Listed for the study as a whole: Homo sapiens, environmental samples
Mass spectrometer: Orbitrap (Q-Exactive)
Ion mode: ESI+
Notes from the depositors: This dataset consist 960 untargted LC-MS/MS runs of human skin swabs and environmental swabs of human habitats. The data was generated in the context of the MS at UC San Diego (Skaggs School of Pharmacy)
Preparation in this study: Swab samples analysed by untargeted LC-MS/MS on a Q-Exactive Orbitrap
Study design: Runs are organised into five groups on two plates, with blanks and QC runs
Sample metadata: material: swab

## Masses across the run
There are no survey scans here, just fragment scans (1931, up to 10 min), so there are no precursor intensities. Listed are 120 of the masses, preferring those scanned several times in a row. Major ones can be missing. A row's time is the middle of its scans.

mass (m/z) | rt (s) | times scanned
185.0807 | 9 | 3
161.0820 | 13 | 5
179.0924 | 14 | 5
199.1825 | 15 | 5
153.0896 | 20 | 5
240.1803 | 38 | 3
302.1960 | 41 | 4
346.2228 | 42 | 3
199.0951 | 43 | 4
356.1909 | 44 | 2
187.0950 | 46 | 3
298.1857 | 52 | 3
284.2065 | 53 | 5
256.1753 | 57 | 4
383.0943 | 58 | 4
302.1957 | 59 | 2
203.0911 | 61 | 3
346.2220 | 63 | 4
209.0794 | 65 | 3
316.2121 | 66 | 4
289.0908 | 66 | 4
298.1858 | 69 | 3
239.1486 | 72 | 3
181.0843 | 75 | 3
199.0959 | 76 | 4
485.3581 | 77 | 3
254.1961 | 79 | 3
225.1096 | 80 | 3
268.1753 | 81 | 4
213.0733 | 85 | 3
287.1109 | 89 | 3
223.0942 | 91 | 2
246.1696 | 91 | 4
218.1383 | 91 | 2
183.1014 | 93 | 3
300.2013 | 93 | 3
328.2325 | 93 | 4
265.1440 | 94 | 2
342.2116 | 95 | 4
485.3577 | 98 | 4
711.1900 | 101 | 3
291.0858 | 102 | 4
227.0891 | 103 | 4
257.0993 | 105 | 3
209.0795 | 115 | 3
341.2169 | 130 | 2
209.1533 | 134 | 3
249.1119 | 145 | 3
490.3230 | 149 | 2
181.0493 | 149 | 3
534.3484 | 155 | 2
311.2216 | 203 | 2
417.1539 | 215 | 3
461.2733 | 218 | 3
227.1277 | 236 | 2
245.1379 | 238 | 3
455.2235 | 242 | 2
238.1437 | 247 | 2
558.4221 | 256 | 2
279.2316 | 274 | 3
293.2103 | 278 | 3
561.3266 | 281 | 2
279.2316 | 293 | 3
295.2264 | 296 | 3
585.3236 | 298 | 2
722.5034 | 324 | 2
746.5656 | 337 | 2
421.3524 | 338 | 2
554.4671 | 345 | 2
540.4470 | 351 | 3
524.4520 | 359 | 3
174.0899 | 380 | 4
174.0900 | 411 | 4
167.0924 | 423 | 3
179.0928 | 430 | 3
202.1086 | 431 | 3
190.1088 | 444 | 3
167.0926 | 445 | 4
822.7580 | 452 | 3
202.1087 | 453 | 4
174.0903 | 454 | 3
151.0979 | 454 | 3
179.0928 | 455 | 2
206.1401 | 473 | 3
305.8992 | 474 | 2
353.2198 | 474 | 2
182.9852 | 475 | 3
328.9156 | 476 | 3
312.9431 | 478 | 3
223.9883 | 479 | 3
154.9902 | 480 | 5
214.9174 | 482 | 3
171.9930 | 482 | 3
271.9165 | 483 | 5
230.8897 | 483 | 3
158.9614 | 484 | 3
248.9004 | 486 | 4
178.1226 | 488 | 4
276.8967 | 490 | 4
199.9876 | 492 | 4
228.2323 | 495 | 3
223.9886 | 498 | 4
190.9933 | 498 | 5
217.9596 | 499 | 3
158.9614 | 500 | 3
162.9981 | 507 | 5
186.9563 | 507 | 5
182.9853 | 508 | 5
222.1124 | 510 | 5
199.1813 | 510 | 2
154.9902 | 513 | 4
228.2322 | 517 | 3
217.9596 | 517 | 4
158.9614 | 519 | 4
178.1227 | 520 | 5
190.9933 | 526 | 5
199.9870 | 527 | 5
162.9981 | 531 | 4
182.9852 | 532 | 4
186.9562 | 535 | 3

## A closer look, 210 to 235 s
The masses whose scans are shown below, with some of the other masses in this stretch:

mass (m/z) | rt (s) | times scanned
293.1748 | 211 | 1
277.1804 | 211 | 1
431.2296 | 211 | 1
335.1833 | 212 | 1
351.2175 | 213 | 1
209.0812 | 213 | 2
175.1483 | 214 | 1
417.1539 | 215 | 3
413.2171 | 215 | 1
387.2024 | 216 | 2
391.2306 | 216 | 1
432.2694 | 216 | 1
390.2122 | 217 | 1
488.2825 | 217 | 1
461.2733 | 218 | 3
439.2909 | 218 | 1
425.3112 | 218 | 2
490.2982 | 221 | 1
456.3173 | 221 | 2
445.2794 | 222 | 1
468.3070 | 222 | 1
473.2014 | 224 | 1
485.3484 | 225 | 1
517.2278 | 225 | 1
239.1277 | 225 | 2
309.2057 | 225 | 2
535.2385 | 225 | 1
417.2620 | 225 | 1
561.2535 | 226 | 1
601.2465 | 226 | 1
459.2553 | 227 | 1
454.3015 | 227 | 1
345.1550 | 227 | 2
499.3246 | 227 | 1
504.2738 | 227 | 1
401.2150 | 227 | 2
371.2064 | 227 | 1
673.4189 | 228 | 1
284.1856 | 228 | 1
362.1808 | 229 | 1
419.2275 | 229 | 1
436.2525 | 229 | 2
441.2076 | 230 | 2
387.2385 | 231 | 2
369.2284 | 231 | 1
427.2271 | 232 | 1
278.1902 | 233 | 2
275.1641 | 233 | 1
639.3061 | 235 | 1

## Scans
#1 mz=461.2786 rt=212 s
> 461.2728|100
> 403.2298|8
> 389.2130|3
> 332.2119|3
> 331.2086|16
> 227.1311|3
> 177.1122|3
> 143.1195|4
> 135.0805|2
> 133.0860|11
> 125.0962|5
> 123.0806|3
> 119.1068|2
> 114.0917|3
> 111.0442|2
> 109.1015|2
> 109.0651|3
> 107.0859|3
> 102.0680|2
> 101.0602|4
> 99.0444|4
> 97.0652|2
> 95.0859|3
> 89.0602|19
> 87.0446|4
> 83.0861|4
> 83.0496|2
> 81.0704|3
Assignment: Small ions: 135.0805 C9H11O+, 125.0962 C8H13O+, 123.0806 C8H11O+, 119.1068 C6H15O2+, 114.0917 C6H12NO+, 111.0442 C6H7O2+, 109.1015 C8H13+, 109.0651 C7H9O+, 107.0859 C8H11+, 101.0602 C5H9O2+, 99.0444 C5H7O2+, 97.0652 C6H9O+, 95.0859 C7H11+, 89.0602 C4H9O2+, 87.0446 C4H7O2+, 83.0861 C6H11+, 83.0496 C5H7O+, 81.0704 C6H9+. Often a marker: 89.0602 (polyethylene glycol unit); isomers are possible. Tentative formulas, best first: C21H41N4O5S+, score 0.12. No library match.

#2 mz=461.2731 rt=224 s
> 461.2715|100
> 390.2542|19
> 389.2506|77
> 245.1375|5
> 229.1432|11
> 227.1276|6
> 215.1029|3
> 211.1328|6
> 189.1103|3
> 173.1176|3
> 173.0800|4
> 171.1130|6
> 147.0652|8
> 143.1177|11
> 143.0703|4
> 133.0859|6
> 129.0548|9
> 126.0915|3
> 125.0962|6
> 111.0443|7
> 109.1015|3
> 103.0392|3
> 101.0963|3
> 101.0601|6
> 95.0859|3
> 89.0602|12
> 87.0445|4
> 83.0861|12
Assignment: Best ion formula, uncertain: C21H42NaO9+. This scan alone may not settle the call. Estimated probability 0.51.
Ranked candidates for C21H42O9 [M+Na]+: CCCCCCOCCOCCOCCOCCOCCOCCOCCC(=O)O, p=17%; CC(O)COC(C)COC(C)COC(C)COC(C)COC(C)COCCC(=O)O, p=8%; none of these, p=75%
Assigned peaks: 83.0861: C6H11+; 87.0445: C4H7O2+; 89.0602: C4H9O2+; 95.0859: C7H11+; 101.0601: C5H9O2+; 101.0963: C6H13O+; 109.1015: C8H13+; 111.0443: C6H7O2+; 125.0962: C8H13O+; 129.0548: C6H9O3+; 143.0703: C7H11O3+; 147.0652: C6H11O4+; 173.1176: C9H17O3+; 211.1328: C12H19O3+; 227.1276: C12H19O4+; 229.1432: C12H21O4+; 389.2506: C18H38NaO7+ loss of C3H4O2; 461.2715: C21H42NaO9+ precursor

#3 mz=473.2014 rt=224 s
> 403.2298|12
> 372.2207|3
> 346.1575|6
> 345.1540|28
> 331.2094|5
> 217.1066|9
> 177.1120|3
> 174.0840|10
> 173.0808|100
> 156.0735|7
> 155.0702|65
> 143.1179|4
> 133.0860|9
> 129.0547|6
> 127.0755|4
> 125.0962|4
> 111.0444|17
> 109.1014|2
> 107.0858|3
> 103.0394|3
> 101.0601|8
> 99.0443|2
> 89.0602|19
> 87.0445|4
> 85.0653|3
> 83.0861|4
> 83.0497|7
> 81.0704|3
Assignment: Best ion formula, uncertain: C22H33O11+. Estimated probability 0.77.
Assigned peaks: 83.0497: C5H7O+; 83.0861: C6H11+; 87.0445: C4H7O2+; 89.0602: C4H9O2+; 101.0601: C5H9O2+; 111.0444: C6H7O2+; 129.0547: C6H9O3+; 155.0702: C8H11O3+; 173.0808: C8H13O4+; 217.1066: C10H17O5+; 345.1540: C16H25O8+

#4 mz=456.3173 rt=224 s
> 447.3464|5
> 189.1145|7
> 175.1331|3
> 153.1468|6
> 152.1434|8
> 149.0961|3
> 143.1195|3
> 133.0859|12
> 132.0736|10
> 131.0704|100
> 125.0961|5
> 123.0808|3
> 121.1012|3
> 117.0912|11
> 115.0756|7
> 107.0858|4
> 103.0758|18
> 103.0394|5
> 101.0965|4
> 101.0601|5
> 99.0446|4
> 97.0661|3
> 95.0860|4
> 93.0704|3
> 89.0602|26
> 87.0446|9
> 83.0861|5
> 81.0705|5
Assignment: Ion C21H46NO9+, likely [M+NH4]+ of C21H42O9; structure open. This scan alone may not settle the call. Estimated probability 0.88.
Ranked candidates for C21H42O9 [M+NH4]+: CC(O)COC(C)COC(C)COC(C)COC(C)COC(C)COC(C)C(=O)O (in silico), p=15%; CC(O)COC(C)COC(C)COC(C)COC(C)COC(C)COCCC(=O)O, p=6%; none of these, p=79%
Assigned peaks: 81.0705: C6H9+; 83.0861: C6H11+; 87.0446: C4H7O2+; 89.0602: C4H9O2+; 95.0860: C7H11+; 101.0601: C5H9O2+; 103.0394: C4H7O3+; 103.0758: C5H11O2+; 107.0858: C8H11+; 115.0756: C6H11O2+; 117.0912: C6H13O2+; 125.0961: C8H13O+; 131.0704: C6H11O3+; 152.1434: C10H18N+

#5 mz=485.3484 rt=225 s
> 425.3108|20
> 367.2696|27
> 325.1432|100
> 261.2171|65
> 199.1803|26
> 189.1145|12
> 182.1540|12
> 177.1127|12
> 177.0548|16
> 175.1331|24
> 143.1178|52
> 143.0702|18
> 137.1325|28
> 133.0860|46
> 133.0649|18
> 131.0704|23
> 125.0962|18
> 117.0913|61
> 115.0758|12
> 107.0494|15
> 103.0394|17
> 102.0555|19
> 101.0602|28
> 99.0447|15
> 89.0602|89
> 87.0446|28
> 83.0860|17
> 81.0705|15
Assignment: Small ions: 137.1325 C10H17+, 131.0704 C6H11O3+, 125.0962 C8H13O+, 117.0913 C6H13O2+, 115.0758 C6H11O2+, 107.0494 C7H7O+, 103.0394 C4H7O3+, 102.0555 C4H8NO2+, 101.0602 C5H9O2+, 99.0447 C5H7O2+, 89.0602 C4H9O2+, 87.0446 C4H7O2+, 83.0860 C6H11+, 81.0705 C6H9+. Often a marker: 89.0602 (polyethylene glycol unit); isomers are possible. No formula scored well. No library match.

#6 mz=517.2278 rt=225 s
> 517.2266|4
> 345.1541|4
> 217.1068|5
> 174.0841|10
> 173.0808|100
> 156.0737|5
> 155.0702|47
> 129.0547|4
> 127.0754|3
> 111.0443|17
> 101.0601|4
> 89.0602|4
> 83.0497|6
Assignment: Ion C24H37O12+, likely [M+H]+ of C24H36O12; structure open. Estimated probability 0.81.
Ranked candidates for C24H36O12 [M+H]+: O=C1CCCCC(=O)OCCOC(=O)CCCCC(=O)OCCOC(=O)CCCCC(=O)OCCO1 (in silico), p=20%; none of these, p=80%
Assigned peaks: 83.0497: C5H7O+; 101.0601: C5H9O2+; 111.0443: C6H7O2+; 155.0702: C8H11O3+; 173.0808: C8H13O4+; 217.1068: C10H17O5+; 345.1541: C16H25O8+; 517.2266: C24H37O12+ precursor

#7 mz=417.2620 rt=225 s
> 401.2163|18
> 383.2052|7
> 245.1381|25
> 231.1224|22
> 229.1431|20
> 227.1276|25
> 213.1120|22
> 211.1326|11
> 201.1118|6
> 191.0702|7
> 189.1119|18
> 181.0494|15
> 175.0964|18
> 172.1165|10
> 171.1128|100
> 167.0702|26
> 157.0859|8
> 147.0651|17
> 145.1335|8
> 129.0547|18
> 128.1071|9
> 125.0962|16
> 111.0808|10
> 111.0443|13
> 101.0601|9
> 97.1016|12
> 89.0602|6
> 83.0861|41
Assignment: Best ion formula, uncertain: C23H38NaO5+. This ion alone may not settle the call. Estimated probability 0.71.
Assigned peaks: 83.0861: C6H11+; 97.1016: C7H13+; 101.0601: C5H9O2+; 111.0443: C6H7O2+; 111.0808: C7H11O+; 125.0962: C8H13O+; 129.0547: C6H9O3+; 147.0651: C6H11O4+; 157.0859: C8H13O3+; 167.0702: C9H11O3+; 175.0964: C8H15O4+; 181.0494: C9H9O4+; 189.1119: C9H17O4+; 191.0702: C11H11O3+; 201.1118: C10H17O4+; 211.1326: C12H19O3+; 213.1120: C11H17O4+; 227.1276: C12H19O4+; 229.1431: C12H21O4+; 231.1224: C11H19O5+; 245.1381: C12H21O5+

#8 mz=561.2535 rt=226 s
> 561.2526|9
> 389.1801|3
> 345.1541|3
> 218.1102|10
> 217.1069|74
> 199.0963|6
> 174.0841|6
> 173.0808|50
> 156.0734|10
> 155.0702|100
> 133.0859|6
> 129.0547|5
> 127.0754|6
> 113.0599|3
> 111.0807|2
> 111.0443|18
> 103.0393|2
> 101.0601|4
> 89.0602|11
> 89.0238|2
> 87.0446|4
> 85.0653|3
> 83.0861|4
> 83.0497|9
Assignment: Best ion formula, uncertain: C26H41O13+. This ion alone may not settle the call. Estimated probability 0.54.
Assigned peaks: 83.0497: C5H7O+; 83.0861: C6H11+; 87.0446: C4H7O2+; 89.0602: C4H9O2+; 111.0443: C6H7O2+; 127.0754: C7H11O2+; 129.0547: C6H9O3+; 155.0702: C8H11O3+; 173.0808: C8H13O4+; 199.0963: C10H15O4+; 217.1069: C10H17O5+; 561.2526: C26H41O13+ precursor

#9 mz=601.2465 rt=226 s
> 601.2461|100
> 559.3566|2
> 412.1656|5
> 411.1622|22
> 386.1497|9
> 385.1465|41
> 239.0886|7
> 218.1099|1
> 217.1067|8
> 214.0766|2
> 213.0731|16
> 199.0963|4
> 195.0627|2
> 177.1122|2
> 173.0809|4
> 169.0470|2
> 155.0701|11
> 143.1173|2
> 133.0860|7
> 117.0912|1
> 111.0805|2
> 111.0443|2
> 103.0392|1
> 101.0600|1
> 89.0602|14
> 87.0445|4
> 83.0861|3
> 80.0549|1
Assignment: Ion C26H42NaO14+, likely [M+Na]+ of C26H42O14; structure open. Estimated probability 0.84.
Assigned peaks: 83.0861: C6H11+; 87.0445: C4H7O2+; 89.0602: C4H9O2+; 111.0443: C6H7O2+; 111.0805: C7H11O+; 155.0701: C8H11O3+; 169.0470: C6H10NaO4+; 173.0809: C8H13O4+; 177.1122: C8H17O4+; 199.0963: C10H15O4+; 213.0731: C8H14NaO5+; 217.1067: C10H17O5+; 239.0886: C10H16NaO5+; 385.1465: C16H26NaO9+; 411.1622: C18H28NaO9+; 601.2461: C26H42NaO14+ precursor

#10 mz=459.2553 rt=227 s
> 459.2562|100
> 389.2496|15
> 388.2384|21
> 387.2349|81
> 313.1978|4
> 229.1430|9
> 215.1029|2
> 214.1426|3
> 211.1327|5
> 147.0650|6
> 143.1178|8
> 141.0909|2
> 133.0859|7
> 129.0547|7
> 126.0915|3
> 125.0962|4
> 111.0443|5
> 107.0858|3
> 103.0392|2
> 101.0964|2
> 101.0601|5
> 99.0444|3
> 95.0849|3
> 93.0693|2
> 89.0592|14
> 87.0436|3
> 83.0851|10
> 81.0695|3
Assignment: Small ions: 129.0547 C6H9O3+, 111.0443 C6H7O2+, 101.0601 C5H9O2+, 89.0592 C4H9O2+, 83.0851 C6H11+. Often a marker: 89.0592 (polyethylene glycol unit); isomers are possible. No formula scored well. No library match.

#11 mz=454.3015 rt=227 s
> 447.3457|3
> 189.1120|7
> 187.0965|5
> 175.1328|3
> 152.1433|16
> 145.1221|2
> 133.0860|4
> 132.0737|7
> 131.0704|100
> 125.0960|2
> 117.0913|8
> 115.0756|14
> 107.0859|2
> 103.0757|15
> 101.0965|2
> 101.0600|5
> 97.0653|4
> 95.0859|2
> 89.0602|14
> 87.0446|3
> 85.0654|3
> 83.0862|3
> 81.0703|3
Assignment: Best ion formula, uncertain: C21H44NO9+. Estimated probability 0.54.
Ranked candidates for C21H40O9 [M+NH4]+: C=CCOCCOCCOCCOCCOCCOCCOCCOCCOC=C, p=40%; none of these, p=60%
Assigned peaks: 89.0602: C4H9O2+; 101.0600: C5H9O2+; 103.0757: C5H11O2+; 115.0756: C6H11O2+; 117.0913: C6H13O2+; 131.0704: C6H11O3+; 152.1433: C10H18N+; 187.0965: C9H15O4+; 189.1120: C9H17O4+

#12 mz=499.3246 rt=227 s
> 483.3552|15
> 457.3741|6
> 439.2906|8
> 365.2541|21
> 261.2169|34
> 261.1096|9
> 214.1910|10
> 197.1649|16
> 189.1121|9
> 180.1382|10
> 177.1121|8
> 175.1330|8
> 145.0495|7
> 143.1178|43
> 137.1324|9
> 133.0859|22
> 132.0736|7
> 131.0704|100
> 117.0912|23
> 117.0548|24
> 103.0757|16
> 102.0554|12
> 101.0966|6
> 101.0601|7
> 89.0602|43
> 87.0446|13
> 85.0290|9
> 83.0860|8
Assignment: Small ions: 137.1324 C10H17+, 131.0704 C6H11O3+, 117.0912 C6H13O2+, 117.0548 C5H9O3+, 103.0757 C5H11O2+, 102.0554 C4H8NO2+, 101.0966 C6H13O+, 101.0601 C5H9O2+, 89.0602 C4H9O2+, 87.0446 C4H7O2+, 85.0290 C4H5O2+, 83.0860 C6H11+. Often a marker: 89.0602 (polyethylene glycol unit); isomers are possible. No formula scored well. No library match.

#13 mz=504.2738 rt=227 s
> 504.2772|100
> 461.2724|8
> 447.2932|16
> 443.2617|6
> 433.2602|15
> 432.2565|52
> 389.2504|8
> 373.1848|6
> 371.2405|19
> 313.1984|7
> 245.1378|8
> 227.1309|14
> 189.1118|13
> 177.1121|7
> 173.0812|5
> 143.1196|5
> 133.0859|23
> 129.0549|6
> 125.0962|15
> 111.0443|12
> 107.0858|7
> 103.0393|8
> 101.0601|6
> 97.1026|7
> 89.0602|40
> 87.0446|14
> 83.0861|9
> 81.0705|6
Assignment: Small ions: 129.0549 C6H9O3+, 125.0962 C8H13O+, 111.0443 C6H7O2+, 107.0858 C8H11+, 103.0393 C4H7O3+, 101.0601 C5H9O2+, 89.0602 C4H9O2+, 87.0446 C4H7O2+, 83.0861 C6H11+, 81.0705 C6H9+. Often a marker: 89.0602 (polyethylene glycol unit); isomers are possible. No formula scored well. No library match.

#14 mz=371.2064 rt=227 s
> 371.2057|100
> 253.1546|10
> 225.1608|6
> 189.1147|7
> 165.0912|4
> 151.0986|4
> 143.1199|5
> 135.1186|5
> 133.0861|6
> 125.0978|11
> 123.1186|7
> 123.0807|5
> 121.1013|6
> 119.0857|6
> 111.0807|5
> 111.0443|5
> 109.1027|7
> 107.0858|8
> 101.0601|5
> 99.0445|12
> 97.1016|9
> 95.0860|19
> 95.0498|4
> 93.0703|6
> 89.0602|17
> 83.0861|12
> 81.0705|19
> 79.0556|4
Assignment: Best ion formula, uncertain: C19H31O7+. This ion alone may not settle the call. Estimated probability 0.73.
Assigned peaks: 81.0705: C6H9+; 83.0861: C6H11+; 89.0602: C4H9O2+; 93.0703: C7H9+; 95.0498: C6H7O+; 95.0860: C7H11+; 97.1016: C7H13+; 99.0445: C5H7O2+; 101.0601: C5H9O2+; 107.0858: C8H11+; 111.0443: C6H7O2+; 111.0807: C7H11O+; 119.0857: C9H11+; 121.1013: C9H13+; 123.0807: C8H11O+; 165.0912: C10H13O2+; 371.2057: C19H31O7+ precursor

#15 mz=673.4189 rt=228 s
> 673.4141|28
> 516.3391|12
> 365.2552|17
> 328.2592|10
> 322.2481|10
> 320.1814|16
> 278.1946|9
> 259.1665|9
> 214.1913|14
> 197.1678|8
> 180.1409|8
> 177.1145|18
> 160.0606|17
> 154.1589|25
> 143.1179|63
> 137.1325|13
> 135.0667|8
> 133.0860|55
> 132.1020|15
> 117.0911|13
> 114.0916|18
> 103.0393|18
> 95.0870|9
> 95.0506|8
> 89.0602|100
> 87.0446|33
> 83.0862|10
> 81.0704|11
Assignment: Small ions: 154.1589 C10H20N+, 143.1179 C7H15N2O+, 137.1325 C10H17+, 135.0667 C6H7N4+, 132.1020 C6H14NO2+, 117.0911 C6H13O2+, 114.0916 C6H12NO+, 103.0393 C4H7O3+, 89.0602 C4H9O2+, 87.0446 C4H7O2+, 83.0862 C6H11+, 81.0704 C6H9+. Often a marker: 89.0602 (polyethylene glycol unit); isomers are possible. No formula scored well. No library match.

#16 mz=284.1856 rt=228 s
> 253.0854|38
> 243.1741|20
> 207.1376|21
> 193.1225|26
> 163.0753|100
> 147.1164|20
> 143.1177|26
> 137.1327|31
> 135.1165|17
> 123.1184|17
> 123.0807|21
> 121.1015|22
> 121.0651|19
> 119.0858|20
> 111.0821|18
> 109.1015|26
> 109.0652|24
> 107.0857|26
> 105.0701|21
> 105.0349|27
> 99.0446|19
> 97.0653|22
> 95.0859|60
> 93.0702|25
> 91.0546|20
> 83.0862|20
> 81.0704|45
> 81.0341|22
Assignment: Ion C15H26NO4+, likely [M+NH4]+ of C15H22O4; structure open. Estimated probability 0.78.
Assigned peaks: 81.0341: C5H5O+; 81.0704: C6H9+; 83.0862: C6H11+; 91.0546: C7H7+; 93.0702: C7H9+; 95.0859: C7H11+; 97.0653: C6H9O+; 99.0446: C5H7O2+; 105.0701: C8H9+; 107.0857: C8H11+; 109.0652: C7H9O+; 109.1015: C8H13+; 119.0858: C9H11+; 121.0651: C8H9O+; 121.1015: C9H13+; 123.0807: C8H11O+; 135.1165: C10H15+; 137.1327: C10H17+; 147.1164: C11H15+; 193.1225: C12H17O2+ loss of C3H9NO2; 207.1376: C13H19O2+ loss of C2H7NO2

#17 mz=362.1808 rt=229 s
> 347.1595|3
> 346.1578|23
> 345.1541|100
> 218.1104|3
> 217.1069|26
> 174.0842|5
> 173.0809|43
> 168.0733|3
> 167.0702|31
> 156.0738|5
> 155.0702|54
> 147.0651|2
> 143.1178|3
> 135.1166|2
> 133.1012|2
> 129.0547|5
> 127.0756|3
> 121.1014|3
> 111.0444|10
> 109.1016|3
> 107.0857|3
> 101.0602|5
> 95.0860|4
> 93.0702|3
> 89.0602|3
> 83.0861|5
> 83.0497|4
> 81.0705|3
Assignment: Ion C16H28NO8+, likely [M+NH4]+ of C16H24O8; structure open. Estimated probability 0.99.
Ranked candidates for C16H24O8 [M+NH4]+: 1,4,11,14-tetraoxacycloicosane-5,10,15,20-tetrone, O=C1CCCCC(=O)OCCOC(=O)CCCCC(=O)OCCO1, p=20%; CC1CC(=O)OC(C)CC(=O)OC(C)CC(=O)OC(C)CC(=O)O1, p=5%; none of these, p=75%
Assigned peaks: 83.0497: C5H7O+; 83.0861: C6H11+; 101.0602: C5H9O2+; 111.0444: C6H7O2+; 129.0547: C6H9O3+; 155.0702: C8H11O3+; 167.0702: C9H11O3+; 173.0809: C8H13O4+; 217.1069: C10H17O5+; 345.1541: C16H25O8+ loss of NH3

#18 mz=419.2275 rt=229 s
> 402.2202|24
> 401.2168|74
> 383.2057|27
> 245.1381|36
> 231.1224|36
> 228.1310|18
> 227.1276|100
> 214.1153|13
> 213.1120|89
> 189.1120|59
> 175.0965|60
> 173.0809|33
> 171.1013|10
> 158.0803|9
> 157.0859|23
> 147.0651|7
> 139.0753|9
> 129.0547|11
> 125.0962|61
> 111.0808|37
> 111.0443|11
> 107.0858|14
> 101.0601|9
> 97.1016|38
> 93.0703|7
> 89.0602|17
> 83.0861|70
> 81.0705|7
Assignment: Best ion formula, uncertain: C20H35O9+.
Assigned peaks: 81.0705: C6H9+; 83.0861: C6H11+; 89.0602: C4H9O2+; 93.0703: C7H9+; 97.1016: C7H13+; 101.0601: C5H9O2+; 107.0858: C8H11+; 111.0443: C6H7O2+; 111.0808: C7H11O+; 125.0962: C8H13O+; 129.0547: C6H9O3+; 139.0753: C8H11O2+; 147.0651: C6H11O4+; 157.0859: C8H13O3+; 171.1013: C9H15O3+; 173.0809: C8H13O4+; 175.0965: C8H15O4+; 189.1120: C9H17O4+; 213.1120: C11H17O4+; 227.1276: C12H19O4+; 231.1224: C11H19O5+; 245.1381: C12H21O5+; 383.2057: C20H31O7+ loss of 2 H2O; 401.2168: C20H33O8+ loss of H2O

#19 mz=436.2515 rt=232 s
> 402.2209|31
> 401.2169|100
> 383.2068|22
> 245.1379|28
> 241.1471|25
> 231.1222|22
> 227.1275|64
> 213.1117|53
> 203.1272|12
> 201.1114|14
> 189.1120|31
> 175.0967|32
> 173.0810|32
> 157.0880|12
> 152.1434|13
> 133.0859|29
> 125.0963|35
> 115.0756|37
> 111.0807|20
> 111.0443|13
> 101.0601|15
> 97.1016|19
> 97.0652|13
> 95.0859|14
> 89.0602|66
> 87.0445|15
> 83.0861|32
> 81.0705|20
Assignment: Small ions: 152.1434 C10H18N+, 125.0963 C8H13O+, 115.0756 C6H11O2+, 111.0807 C7H11O+, 111.0443 C6H7O2+, 101.0601 C5H9O2+, 97.1016 C7H13+, 97.0652 C6H9O+, 95.0859 C7H11+, 89.0602 C4H9O2+, 87.0445 C4H7O2+, 83.0861 C6H11+, 81.0705 C6H9+. Often a marker: 89.0602 (polyethylene glycol unit); isomers are possible. No formula scored well. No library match.

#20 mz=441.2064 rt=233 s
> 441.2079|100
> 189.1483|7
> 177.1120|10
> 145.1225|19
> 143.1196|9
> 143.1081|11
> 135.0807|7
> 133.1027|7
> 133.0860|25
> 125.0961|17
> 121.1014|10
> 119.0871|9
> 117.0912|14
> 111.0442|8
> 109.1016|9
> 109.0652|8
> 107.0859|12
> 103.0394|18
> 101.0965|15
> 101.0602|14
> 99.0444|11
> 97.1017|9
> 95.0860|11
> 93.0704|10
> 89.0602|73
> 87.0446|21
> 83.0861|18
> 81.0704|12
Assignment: Small ions: 145.1225 C8H17O2+, 135.0807 C9H11O+, 125.0961 C8H13O+, 121.1014 C9H13+, 117.0912 C6H13O2+, 111.0442 C6H7O2+, 109.1016 C8H13+, 109.0652 C7H9O+, 107.0859 C8H11+, 103.0394 C4H7O3+, 101.0965 C6H13O+, 101.0602 C5H9O2+, 99.0444 C5H7O2+, 97.1017 C7H13+, 95.0860 C7H11+, 93.0704 C7H9+, 89.0602 C4H9O2+, 87.0446 C4H7O2+, 83.0861 C6H11+, 81.0704 C6H9+. Often a marker: 89.0602 (polyethylene glycol unit); isomers are possible. No formula scored well. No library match.

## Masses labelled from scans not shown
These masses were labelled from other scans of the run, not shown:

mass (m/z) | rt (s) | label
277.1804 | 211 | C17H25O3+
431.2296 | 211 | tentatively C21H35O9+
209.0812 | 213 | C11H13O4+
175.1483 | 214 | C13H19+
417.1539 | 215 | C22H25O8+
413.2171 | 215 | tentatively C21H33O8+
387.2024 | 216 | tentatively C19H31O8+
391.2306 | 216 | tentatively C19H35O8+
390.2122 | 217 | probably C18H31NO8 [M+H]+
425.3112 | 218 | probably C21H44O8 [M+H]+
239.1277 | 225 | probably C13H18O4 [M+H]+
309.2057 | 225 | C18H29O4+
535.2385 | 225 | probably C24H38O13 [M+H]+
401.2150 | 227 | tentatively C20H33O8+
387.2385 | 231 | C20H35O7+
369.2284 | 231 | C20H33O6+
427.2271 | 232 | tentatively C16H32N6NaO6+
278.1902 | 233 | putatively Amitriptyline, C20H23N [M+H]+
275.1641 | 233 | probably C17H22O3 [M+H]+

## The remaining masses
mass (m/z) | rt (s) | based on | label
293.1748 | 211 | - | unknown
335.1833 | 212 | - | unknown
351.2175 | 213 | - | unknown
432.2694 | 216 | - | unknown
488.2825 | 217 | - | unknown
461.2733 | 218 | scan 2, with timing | probably [M+Na]+ of the molecule that gives 456.3173 (C21H42O9)
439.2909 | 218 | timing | probably [M+H]+ of the molecule that gives 456.3173 (C21H42O9)
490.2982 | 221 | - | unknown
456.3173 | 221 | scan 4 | probably C21H42O9 [M+NH4]+
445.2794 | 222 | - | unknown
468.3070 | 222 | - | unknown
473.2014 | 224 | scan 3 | tentatively C22H33O11+
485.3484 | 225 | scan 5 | unknown
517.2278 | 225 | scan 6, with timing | probably [M+H-H2O]+ of the molecule that gives 535.2385 (C24H38O13)
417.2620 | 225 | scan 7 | tentatively C23H38NaO5+
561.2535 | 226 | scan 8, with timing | probably [M+H-H2O]+ of the molecule that gives 601.2465 (C26H42O14)
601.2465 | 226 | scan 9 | probably C26H42O14 [M+Na]+
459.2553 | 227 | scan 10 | unknown
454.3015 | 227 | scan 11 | tentatively C21H44NO9+
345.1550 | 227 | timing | probably [M+H]+ of the molecule that gives 362.1808 (C16H24O8)
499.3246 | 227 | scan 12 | unknown
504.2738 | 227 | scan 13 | unknown
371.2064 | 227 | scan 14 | tentatively C19H31O7+
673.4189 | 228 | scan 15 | unknown
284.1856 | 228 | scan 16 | probably C15H22O4 [M+NH4]+
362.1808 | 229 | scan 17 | probably C16H24O8 [M+NH4]+
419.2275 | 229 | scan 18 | tentatively C20H35O9+
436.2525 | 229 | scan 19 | unknown
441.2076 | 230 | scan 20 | unknown
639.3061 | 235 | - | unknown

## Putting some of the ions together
- At 221 s, 3 masses probably come from one molecule, C21H42O9: 456.3173 [M+NH4]+, 439.2909 [M+H]+ and 461.2733 [M+Na]+.
- At 225 s, 2 masses probably come from one molecule, C24H38O13: 535.2385 [M+H]+ and 517.2278 [M+H-H2O]+.
- At 226 s, 2 masses probably come from one molecule, C26H42O14: 601.2465 [M+Na]+ and 561.2535 [M+H-H2O]+.
- At 229 s, 2 masses probably come from one molecule, C16H24O8: 362.1808 [M+NH4]+ and 345.1550 [M+H]+.